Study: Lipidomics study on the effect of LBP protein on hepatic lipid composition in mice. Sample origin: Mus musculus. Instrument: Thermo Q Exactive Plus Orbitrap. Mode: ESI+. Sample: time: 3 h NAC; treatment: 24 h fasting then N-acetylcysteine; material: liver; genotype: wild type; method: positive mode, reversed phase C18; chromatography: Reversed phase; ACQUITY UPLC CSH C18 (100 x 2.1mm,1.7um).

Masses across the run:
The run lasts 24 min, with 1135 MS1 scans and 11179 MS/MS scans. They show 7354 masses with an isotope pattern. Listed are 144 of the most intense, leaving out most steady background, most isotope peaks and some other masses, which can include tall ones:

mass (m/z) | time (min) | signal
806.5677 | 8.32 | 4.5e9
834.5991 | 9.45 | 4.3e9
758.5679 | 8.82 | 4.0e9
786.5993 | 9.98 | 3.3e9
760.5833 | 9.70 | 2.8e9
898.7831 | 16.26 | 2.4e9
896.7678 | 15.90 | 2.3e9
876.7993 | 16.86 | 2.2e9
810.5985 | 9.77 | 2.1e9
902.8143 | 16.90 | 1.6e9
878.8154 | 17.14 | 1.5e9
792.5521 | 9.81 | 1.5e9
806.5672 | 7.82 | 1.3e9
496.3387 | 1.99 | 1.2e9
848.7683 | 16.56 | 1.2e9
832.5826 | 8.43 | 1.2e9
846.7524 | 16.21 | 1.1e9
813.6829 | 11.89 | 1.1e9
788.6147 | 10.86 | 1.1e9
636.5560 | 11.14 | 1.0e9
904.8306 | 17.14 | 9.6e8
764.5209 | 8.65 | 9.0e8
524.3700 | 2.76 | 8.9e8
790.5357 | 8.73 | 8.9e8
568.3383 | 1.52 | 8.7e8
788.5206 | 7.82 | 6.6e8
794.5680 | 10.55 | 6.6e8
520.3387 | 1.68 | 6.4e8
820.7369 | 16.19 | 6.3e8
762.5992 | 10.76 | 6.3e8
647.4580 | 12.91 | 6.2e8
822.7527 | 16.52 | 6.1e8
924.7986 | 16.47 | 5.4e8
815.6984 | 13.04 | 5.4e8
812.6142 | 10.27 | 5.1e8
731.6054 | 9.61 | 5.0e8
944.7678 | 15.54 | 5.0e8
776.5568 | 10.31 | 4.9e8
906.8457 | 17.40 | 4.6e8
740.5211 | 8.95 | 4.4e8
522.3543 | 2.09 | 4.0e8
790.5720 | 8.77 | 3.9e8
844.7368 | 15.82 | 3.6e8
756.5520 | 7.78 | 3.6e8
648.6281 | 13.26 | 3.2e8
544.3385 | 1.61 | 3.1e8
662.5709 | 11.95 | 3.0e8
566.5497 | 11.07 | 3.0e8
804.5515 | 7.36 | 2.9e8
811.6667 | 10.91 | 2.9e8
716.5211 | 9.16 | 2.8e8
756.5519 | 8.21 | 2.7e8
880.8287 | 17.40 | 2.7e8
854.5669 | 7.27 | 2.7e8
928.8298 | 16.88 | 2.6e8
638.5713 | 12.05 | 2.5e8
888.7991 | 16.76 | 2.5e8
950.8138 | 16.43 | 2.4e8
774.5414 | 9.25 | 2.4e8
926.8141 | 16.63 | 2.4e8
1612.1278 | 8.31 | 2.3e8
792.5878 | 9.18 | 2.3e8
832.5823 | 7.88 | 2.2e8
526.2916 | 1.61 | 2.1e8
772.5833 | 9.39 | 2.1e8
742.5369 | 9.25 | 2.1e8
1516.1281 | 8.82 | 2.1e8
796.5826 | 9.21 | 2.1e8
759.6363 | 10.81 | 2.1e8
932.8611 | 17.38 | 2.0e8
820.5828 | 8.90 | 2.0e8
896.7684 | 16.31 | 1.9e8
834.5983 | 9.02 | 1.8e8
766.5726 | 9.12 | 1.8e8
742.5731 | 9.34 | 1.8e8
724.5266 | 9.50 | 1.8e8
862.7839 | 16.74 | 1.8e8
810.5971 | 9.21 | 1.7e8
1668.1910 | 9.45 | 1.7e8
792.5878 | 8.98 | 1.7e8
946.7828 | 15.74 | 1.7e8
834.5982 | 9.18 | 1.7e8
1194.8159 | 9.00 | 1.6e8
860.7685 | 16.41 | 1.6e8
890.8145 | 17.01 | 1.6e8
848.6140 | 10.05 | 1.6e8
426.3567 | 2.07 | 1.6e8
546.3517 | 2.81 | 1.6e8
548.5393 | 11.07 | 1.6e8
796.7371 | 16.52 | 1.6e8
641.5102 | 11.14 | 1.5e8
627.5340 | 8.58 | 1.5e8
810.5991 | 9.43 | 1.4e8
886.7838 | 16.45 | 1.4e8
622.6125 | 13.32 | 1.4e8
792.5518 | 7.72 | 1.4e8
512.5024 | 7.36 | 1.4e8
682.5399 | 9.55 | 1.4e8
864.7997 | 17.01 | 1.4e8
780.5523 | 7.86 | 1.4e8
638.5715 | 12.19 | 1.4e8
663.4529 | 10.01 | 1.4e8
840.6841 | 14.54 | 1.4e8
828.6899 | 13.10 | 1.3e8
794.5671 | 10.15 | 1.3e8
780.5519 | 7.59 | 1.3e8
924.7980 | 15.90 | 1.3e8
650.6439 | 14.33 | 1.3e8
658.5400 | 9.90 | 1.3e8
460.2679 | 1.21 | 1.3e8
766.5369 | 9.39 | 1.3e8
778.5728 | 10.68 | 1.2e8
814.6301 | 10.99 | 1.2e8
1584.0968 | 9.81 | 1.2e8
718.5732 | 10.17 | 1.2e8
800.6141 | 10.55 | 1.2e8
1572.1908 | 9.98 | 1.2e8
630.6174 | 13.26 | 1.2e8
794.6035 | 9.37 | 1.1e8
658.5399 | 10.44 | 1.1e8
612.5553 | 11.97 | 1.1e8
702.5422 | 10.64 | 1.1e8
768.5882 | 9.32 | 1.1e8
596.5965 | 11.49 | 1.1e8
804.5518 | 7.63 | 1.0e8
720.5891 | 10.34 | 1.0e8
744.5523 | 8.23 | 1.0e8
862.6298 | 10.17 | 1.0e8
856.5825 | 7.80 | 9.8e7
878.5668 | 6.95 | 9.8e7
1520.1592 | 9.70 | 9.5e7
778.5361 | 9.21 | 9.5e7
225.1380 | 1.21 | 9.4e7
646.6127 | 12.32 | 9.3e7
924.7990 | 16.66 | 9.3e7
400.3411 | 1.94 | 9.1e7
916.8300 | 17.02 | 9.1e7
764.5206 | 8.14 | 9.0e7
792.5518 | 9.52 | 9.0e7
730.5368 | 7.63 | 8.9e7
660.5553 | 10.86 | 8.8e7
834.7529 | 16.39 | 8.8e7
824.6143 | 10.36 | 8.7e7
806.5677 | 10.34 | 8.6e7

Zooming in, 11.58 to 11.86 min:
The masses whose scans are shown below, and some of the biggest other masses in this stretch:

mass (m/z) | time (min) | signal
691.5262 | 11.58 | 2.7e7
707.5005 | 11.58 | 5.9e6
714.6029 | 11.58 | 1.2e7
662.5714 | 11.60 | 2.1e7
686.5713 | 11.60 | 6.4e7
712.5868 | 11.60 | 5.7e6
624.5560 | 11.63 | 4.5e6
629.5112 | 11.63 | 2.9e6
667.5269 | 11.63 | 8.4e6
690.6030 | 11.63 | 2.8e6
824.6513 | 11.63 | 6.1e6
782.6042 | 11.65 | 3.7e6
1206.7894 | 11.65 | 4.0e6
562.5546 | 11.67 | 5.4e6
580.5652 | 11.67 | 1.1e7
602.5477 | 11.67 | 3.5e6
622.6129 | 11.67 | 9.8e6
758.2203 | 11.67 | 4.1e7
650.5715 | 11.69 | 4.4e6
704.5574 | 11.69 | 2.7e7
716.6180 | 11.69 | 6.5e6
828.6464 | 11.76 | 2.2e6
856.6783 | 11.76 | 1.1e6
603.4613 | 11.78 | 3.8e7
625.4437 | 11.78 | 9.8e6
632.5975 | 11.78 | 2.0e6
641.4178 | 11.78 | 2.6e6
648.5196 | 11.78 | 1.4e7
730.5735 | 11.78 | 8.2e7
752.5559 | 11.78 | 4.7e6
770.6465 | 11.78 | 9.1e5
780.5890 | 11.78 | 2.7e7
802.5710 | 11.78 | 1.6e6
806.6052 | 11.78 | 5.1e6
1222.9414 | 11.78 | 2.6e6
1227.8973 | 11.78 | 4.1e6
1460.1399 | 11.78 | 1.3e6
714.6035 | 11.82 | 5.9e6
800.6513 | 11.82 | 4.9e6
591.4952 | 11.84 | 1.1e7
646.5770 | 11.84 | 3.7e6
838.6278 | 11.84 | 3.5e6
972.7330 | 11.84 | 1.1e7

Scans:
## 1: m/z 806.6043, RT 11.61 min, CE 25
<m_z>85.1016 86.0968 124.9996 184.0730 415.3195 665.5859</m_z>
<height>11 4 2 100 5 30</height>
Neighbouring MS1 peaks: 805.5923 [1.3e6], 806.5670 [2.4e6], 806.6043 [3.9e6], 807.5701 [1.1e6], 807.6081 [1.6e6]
Ion formula C47H85NO7P+; adduct and structure open. Likely class: Glycerophospholipids.
Assigned peaks: 85.1016: C6H13+; 86.0968: C5H12N+; 184.0730: C5H15NO4P+; 415.3195: C27H43O3+

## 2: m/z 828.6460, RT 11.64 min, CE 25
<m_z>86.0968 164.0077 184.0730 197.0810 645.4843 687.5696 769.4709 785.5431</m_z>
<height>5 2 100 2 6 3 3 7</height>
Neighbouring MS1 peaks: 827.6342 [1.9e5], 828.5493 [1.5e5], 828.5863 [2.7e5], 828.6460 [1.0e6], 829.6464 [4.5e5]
Ion formula C47H91NO8P+; adduct and structure open. Likely class: Glycerophospholipids.
Assigned peaks: 86.0968: C5H12N+; 184.0730: C5H15NO4P+; 645.4843: C36H70O7P+ (C11H21NO lost)

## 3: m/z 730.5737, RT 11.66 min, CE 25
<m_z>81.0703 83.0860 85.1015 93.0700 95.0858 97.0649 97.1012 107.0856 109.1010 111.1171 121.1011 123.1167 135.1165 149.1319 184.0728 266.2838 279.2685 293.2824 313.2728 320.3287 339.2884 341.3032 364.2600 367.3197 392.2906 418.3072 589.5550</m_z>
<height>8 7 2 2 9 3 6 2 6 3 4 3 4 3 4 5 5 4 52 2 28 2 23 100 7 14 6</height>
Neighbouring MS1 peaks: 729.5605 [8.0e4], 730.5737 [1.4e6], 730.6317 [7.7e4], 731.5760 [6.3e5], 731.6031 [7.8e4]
C41H81NO7P+; most likely C41H80NO7P as [M+H]+. No structure assigned. Likely class: Glycerophospholipids.
Assigned peaks: 81.0703: C6H9+; 83.0860: C6H11+; 95.0858: C7H11+; 97.1012: C7H13+; 109.1010: C8H13+; 121.1011: C9H13+; 135.1165: C10H15+; 184.0728: C5H15NO4P+; 266.2838: C18H36N+; 279.2685: C19H35O+; 364.2600: C22H36O4+•; 367.3197: C23H43O3+; 418.3072: C22H45NO4P+; 589.5550: C39H73O3+ (C2H8NO4P lost)

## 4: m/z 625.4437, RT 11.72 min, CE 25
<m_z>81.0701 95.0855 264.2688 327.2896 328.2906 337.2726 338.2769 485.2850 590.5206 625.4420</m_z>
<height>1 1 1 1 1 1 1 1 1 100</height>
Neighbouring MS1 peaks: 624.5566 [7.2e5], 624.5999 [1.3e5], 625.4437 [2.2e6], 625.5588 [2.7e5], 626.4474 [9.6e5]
Ion formula C37H62NaO6+; adduct and structure open. This ion alone may not settle the call.

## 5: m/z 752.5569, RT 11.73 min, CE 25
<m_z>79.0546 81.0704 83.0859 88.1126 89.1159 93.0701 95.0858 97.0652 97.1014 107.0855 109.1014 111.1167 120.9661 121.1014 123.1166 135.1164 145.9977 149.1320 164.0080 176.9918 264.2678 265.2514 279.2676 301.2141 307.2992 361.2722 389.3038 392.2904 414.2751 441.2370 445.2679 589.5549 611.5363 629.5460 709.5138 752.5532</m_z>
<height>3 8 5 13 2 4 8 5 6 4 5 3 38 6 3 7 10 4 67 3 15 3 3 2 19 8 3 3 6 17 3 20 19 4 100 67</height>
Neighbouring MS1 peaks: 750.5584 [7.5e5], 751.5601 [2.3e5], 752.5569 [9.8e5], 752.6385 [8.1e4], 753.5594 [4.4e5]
Elutes with scan 3, and together they fit one molecule, C41H80NO7P, as [M+H]+ there and [M+Na]+ here. From this scan alone: By mass alone: 135.1164 C10H15+, 121.1014 C9H13+, 109.1014 C8H13+, 97.1014 C7H13+, 97.0652 C6H9O+, 95.0858 C7H11+, 88.1126 C5H14N+, 83.0859 C6H11+, 81.0704 C6H9+.

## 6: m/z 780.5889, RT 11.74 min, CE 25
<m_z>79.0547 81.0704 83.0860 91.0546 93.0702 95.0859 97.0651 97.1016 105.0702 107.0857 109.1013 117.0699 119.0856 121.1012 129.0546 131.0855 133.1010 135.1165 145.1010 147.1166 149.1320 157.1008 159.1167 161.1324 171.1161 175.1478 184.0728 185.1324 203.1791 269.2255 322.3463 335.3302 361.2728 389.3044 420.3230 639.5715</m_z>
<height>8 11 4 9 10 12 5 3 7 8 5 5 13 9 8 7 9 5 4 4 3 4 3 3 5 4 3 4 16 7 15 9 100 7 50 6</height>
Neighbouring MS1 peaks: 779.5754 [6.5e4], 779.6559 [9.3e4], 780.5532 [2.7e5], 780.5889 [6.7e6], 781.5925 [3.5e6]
[M+H]+ of PE O-40:5, C45H82NO7P.
Assigned peaks: 79.0547: C6H7+; 81.0704: C6H9+; 91.0546: C7H7+; 93.0702: C7H9+; 95.0859: C7H11+; 97.0651: C6H9O+; 105.0702: C8H9+; 107.0857: C8H11+; 109.1013: C8H13+; 117.0699: C9H9+; 119.0856: C9H11+; 121.1012: C9H13+; 129.0546: C6H9O3+; 131.0855: C10H11+; 133.1010: C10H13+; 135.1165: C10H15+; 145.1010: C11H13+; 147.1166: C11H15+; 157.1008: C12H13+; 171.1161: C13H15+; 203.1791: C15H23+; 322.3463: C22H44N+; 335.3302: C23H43O+; 361.2728: C23H37O3+; 389.3044: C25H41O3+; 420.3230: C22H47NO4P+; 639.5715: C43H75O3+ (C2H8NO4P lost)

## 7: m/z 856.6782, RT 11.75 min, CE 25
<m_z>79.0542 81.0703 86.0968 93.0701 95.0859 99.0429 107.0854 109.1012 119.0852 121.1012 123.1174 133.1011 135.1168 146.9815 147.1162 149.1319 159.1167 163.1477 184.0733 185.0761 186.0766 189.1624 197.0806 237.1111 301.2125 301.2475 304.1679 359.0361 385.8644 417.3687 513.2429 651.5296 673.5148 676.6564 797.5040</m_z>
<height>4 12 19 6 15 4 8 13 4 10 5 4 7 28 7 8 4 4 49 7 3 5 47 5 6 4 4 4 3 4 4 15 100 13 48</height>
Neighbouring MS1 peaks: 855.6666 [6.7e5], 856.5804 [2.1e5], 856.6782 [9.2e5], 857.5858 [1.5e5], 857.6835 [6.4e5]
By mass alone: 135.1168 C10H15+, 123.1174 C9H15+, 121.1012 C9H13+, 109.1012 C8H13+, 107.0854 C8H11+, 95.0859 C7H11+, 93.0701 C7H9+, 86.0968 C5H12N+, 81.0703 C6H9+.

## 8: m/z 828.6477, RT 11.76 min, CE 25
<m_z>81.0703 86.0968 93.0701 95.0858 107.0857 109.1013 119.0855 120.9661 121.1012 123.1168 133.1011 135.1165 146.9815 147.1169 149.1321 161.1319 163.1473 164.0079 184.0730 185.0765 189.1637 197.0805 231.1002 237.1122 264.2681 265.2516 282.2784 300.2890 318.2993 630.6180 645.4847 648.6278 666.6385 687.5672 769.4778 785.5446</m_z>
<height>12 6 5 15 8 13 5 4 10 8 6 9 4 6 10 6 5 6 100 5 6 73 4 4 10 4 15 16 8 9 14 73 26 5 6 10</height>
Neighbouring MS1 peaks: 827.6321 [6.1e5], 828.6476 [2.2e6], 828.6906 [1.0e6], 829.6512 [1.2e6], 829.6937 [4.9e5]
Best ion formula, uncertain: C47H91NO8P+.
Assigned peaks: 81.0703: C6H9+; 86.0968: C5H12N+; 93.0701: C7H9+; 95.0858: C7H11+; 107.0857: C8H11+; 109.1013: C8H13+; 119.0855: C9H11+; 121.1012: C9H13+; 123.1168: C9H15+; 133.1011: C10H13+; 135.1165: C10H15+; 147.1169: C11H15+; 149.1321: C11H17+; 161.1319: C12H17+; 184.0730: C5H15NO4P+; 189.1637: C14H21+; 197.0805: C10H13O4+; 237.1122: C13H17O4+; 264.2681: C18H34N+; 282.2784: C18H36NO+; 300.2890: C18H38NO2+; 630.6180: C42H80NO2+ (C5H11O6P lost); 645.4847: C36H70O7P+ (C11H21NO lost); 648.6278: C42H82NO3+ (C5H9O5P lost); 666.6385: C42H84NO4+ (C5H7O4P lost); 687.5672: C40H80O6P+ (C7H11NO2 lost)

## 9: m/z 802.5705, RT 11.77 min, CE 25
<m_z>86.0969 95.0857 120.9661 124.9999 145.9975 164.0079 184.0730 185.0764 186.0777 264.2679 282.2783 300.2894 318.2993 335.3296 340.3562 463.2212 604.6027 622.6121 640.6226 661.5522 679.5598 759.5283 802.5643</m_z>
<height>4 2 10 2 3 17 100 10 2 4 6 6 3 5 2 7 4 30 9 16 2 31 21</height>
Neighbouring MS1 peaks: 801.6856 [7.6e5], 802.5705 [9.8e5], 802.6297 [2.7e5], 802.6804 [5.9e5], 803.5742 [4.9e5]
Comes out with scan 6, and the two masses fit one molecule, C45H82NO7P, as [M+H]+ there and [M+Na]+ here. The ion is then C45H82NNaO7P+.
Assigned peaks: 86.0969: C5H12N+; 164.0079: C2H8NNaO4P+; 300.2894: C18H38NO2+; 335.3296: C21H44NaO+; 463.2212: C23H37NaO6P+; 622.6121: C40H80NO3+ (C5H2NaO4P lost); 661.5522: C43H74NaO3+ (C2H8NO4P lost); 759.5283: C43H77NaO7P+ (C2H5N lost); 802.5643: precursor

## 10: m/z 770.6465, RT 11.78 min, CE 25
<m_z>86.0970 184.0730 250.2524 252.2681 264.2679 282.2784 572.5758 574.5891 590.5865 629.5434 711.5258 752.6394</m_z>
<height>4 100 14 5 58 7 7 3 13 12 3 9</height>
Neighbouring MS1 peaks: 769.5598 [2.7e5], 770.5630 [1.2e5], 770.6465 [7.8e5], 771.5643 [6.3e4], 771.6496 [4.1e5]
The fragments point to hexosylceramide: HexCer 18:1;O2/21:0, C45H87NO8, [M+H]+.
Assigned peaks: 250.2524: C17H32N+; 252.2681: C17H34N+; 264.2679: C18H34N+; 282.2784: C18H36NO+; 572.5758: C39H74NO+ (C6H14O7 lost); 590.5865: C39H76NO2+ (C6H12O6 lost); 752.6394: C45H86NO7+ (H2O lost)

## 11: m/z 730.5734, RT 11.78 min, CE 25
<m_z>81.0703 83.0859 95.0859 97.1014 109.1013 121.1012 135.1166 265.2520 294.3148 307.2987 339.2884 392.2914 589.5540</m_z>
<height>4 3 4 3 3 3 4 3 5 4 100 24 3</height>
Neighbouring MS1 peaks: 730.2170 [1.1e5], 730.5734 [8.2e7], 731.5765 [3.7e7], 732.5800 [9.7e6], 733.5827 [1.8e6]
Ion formula C41H81NO7P+; adduct and structure open.
Assigned peaks: 95.0859: C7H11+; 294.3148: C20H40N+; 307.2987: C21H39O+; 339.2884: C21H39O3+; 392.2914: C20H43NO4P+

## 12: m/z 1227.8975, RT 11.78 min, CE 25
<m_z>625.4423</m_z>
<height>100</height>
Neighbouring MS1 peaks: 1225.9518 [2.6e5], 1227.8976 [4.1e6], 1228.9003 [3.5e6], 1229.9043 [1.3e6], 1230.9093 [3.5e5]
Elutes with scan 4, and together they fit one molecule, C37H62O6, as [M+Na]+ there and [2M+Na]+ here. The ion is then C74H124NaO12+.

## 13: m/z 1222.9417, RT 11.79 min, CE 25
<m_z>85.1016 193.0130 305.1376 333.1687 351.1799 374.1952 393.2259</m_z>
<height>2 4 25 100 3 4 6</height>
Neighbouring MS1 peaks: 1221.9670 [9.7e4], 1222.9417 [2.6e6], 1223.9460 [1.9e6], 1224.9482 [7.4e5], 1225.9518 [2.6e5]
Tentatively 1-O,4-O-didecyl 2-O-octyl benzene-1,2,4-tricarboxylate, CCCCCCCCCCOC(=O)c1ccc(C(=O)OCCCCCCCCCC)c(C(=O)OCCCCCCCC)c1 or a related isomer (C37H62O6, [2M+NH4]+). Likely class: Benzene and substituted derivatives. This ion alone may not settle the call.
Assigned peaks: 193.0130: C9H5O5+; 305.1376: C17H21O5+; 333.1687: C19H25O5+; 374.1952: C21H28NO5+

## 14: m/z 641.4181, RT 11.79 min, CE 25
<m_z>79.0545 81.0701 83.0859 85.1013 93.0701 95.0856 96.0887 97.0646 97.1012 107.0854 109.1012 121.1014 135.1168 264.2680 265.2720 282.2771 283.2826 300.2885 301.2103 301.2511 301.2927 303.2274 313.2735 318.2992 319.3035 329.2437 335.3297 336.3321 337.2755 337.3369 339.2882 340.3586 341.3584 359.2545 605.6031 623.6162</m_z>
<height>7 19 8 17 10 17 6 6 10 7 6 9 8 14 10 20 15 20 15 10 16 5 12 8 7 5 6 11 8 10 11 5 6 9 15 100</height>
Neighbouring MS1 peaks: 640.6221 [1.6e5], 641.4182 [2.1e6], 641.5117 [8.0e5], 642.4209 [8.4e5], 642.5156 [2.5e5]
Elutes with scan 4, and together they fit one molecule, C37H62O6, as [M+Na]+ there and [M+K]+ here. From this scan alone: By mass alone: 135.1168 C10H15+, 121.1014 C9H13+, 109.1012 C8H13+, 107.0854 C8H11+, 97.1012 C7H13+, 95.0856 C7H11+, 93.0701 C7H9+, 85.1013 C6H13+, 83.0859 C6H11+, 81.0701 C6H9+, 79.0545 C6H7+.

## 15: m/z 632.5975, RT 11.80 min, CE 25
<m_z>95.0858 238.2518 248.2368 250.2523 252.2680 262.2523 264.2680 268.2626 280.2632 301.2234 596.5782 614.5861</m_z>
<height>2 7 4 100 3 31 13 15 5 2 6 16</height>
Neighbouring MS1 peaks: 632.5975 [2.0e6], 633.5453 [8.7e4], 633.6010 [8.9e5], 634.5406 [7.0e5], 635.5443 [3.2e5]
A weak lead: Cer 41:3;O2, C41H77NO3, [M+H]+.
Assigned peaks: 250.2523: C17H32N+; 262.2523: C18H32N+; 264.2680: C18H34N+; 280.2632: C18H34NO+; 596.5782: C41H74NO+ (2 H2O lost); 614.5861: C41H76NO2+ (H2O lost)

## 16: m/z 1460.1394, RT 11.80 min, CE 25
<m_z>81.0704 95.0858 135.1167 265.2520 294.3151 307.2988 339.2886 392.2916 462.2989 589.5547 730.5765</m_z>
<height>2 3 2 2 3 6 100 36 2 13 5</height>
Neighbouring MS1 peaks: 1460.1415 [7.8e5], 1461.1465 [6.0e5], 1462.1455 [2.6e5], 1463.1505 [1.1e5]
Probably PE O-36:2, C41H80NO7P, as [2M+H]+. This ion alone may not settle the call.
Assigned peaks: 307.2988: C21H39O+; 339.2886: C21H39O3+; 392.2916: C20H43NO4P+

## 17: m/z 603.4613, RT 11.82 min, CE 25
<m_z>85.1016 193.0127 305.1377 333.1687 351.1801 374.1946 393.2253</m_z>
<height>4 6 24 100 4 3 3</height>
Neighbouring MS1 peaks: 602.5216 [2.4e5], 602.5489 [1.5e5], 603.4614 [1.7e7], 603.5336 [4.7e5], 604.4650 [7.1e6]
Elutes with scan 13, and together they fit one molecule, C37H62O6, as [2M+NH4]+ there and [M+H]+ here. That would make the ion C37H63O6+.
Chance of each structure for C37H62O6 [M+H]+: 1-O,2-O-didecyl 4-O-octyl benzene-1,2,4-tricarboxylate, CCCCCCCCCCOC(=O)c1ccc(C(=O)OCCCCCCCC)cc1C(=O)OCCCCCCCCCC, p=0.18; 2-O,4-O-didecyl 1-O-octyl benzene-1,2,4-tricarboxylate, CCCCCCCCCCOC(=O)c1ccc(C(=O)OCCCCCCCC)c(C(=O)OCCCCCCCCCC)c1, p=0.09; 1-O,4-O-didecyl 2-O-octyl benzene-1,2,4-tricarboxylate, CCCCCCCCCCOC(=O)c1ccc(C(=O)OCCCCCCCCCC)c(C(=O)OCCCCCCCC)c1, p=0.09; other, p=0.64
Assigned peaks: 193.0127: C9H5O5+; 305.1377: C17H21O5+; 333.1687: C19H25O5+; 351.1801: C19H27O6+

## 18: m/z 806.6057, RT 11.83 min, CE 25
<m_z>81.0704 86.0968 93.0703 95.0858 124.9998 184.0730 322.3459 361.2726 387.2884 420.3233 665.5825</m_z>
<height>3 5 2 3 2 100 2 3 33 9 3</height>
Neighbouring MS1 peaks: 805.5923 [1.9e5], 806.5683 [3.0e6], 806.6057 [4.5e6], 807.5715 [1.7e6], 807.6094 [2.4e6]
Best ion formula, uncertain: C47H85NO7P+.
Assigned peaks: 86.0968: C5H12N+; 184.0730: C5H15NO4P+; 387.2884: C25H39O3+; 420.3233: C22H47NO4P+

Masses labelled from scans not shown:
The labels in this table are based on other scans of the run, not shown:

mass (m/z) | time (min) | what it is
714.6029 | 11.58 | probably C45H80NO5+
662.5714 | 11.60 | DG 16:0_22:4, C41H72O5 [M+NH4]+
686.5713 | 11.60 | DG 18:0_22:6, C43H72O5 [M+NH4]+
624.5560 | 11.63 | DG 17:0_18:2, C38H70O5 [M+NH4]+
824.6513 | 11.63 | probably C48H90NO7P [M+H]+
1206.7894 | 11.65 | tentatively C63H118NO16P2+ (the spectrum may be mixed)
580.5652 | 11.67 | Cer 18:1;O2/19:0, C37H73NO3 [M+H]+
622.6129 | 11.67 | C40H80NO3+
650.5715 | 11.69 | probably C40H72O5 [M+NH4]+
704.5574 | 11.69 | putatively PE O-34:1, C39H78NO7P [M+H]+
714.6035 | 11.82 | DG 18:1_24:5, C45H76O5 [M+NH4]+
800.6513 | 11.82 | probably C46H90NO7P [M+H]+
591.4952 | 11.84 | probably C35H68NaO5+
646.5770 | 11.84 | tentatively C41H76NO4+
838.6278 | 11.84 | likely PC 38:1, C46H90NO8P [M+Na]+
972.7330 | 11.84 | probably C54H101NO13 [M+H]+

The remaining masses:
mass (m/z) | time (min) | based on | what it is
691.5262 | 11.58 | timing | probably [M+Na]+ of the molecule that gives 686.5713 (DG 18:0_22:6)
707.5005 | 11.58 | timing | probably [M+K]+ of the molecule that gives 686.5713 (DG 18:0_22:6)
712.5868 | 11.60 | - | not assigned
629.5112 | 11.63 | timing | probably [M+Na]+ of the molecule that gives 624.5560 (DG 17:0_18:2)
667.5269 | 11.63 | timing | probably [M+Na]+ of the molecule that gives 662.5714 (DG 16:0_22:4)
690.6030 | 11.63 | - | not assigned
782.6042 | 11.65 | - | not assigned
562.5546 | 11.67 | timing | probably [M+H-H2O]+ of the molecule that gives 580.5652 (Cer 18:1;O2/19:0)
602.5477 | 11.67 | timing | probably [M+Na]+ of the molecule that gives 580.5652 (Cer 18:1;O2/19:0)
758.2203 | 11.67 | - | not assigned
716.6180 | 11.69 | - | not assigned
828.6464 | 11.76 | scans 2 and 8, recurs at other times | C47H91NO8P+ (perhaps background, or a peak's tail)
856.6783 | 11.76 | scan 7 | not assigned
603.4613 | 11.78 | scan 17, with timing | probably [M+H]+ of the molecule that gives 1222.9414 (C37H62O6)
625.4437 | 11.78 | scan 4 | probably C37H62NaO6+, which with 641.4178 fits [M+Na]+ of C37H62O6
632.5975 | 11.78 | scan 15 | tentatively Cer 41:3;O2, C41H77NO3 [M+H]+
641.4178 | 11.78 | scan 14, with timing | probably [M+K]+ of the molecule that gives 625.4437 (C37H62O6)
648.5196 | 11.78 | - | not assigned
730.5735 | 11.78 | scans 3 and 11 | probably C41H80NO7P [M+H]+
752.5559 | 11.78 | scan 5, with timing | probably [M+Na]+ of the molecule that gives 730.5735 (C41H80NO7P)
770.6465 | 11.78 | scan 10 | HexCer 18:1;O2/21:0, C45H87NO8 [M+H]+
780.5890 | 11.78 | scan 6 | PE O-40:5, C45H82NO7P [M+H]+
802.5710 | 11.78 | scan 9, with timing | probably [M+Na]+ of the molecule that gives 780.5890 (PE O-40:5)
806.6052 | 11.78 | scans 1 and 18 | C47H85NO7P+
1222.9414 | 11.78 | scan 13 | tentatively 1-O,4-O-didecyl 2-O-octyl benzene-1,2,4-tricarboxylate or an isomer, C37H62O6 [2M+NH4]+
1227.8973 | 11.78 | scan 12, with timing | probably [2M+Na]+ of the molecule that gives 1222.9414 (C37H62O6)
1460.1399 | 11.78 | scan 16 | likely PE O-36:2, C41H80NO7P [2M+H]+

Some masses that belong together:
- At 11.60 min, 3 masses probably come from one molecule, DG 18:0_22:6 (C43H72O5): 686.5713 [M+NH4]+, 691.5262 [M+Na]+ and 707.5005 [M+K]+.
- At 11.60 min, 2 masses probably come from one molecule, DG 16:0_22:4 (C41H72O5): 662.5714 [M+NH4]+ and 667.5269 [M+Na]+.
- At 11.63 min, 2 masses probably come from one molecule, DG 17:0_18:2 (C38H70O5): 624.5560 [M+NH4]+ and 629.5112 [M+Na]+.
- At 11.67 min, 3 masses probably come from one molecule, Cer 18:1;O2/19:0 (C37H73NO3): 580.5652 [M+H]+, 602.5477 [M+Na]+ and 562.5546 [M+H-H2O]+.
- At 11.78 min, 2 masses probably come from one molecule, PE O-40:5 (C45H82NO7P): 780.5890 [M+H]+ and 802.5710 [M+Na]+.
- At 11.78 min, 3 masses probably come from one molecule, tentatively 1-O,4-O-didecyl 2-O-octyl benzene-1,2,4-tricarboxylate or an isomer (C37H62O6): 1222.9414 [2M+NH4]+, 603.4613 [M+H]+ and 1227.8973 [2M+Na]+.
- At 11.78 min, 2 masses probably come from one molecule, C41H80NO7P: 730.5735 [M+H]+ and 752.5559 [M+Na]+.
- At 11.78 min, 2 masses probably come from one molecule, C37H62O6: 625.4437 [M+Na]+ and 641.4178 [M+K]+.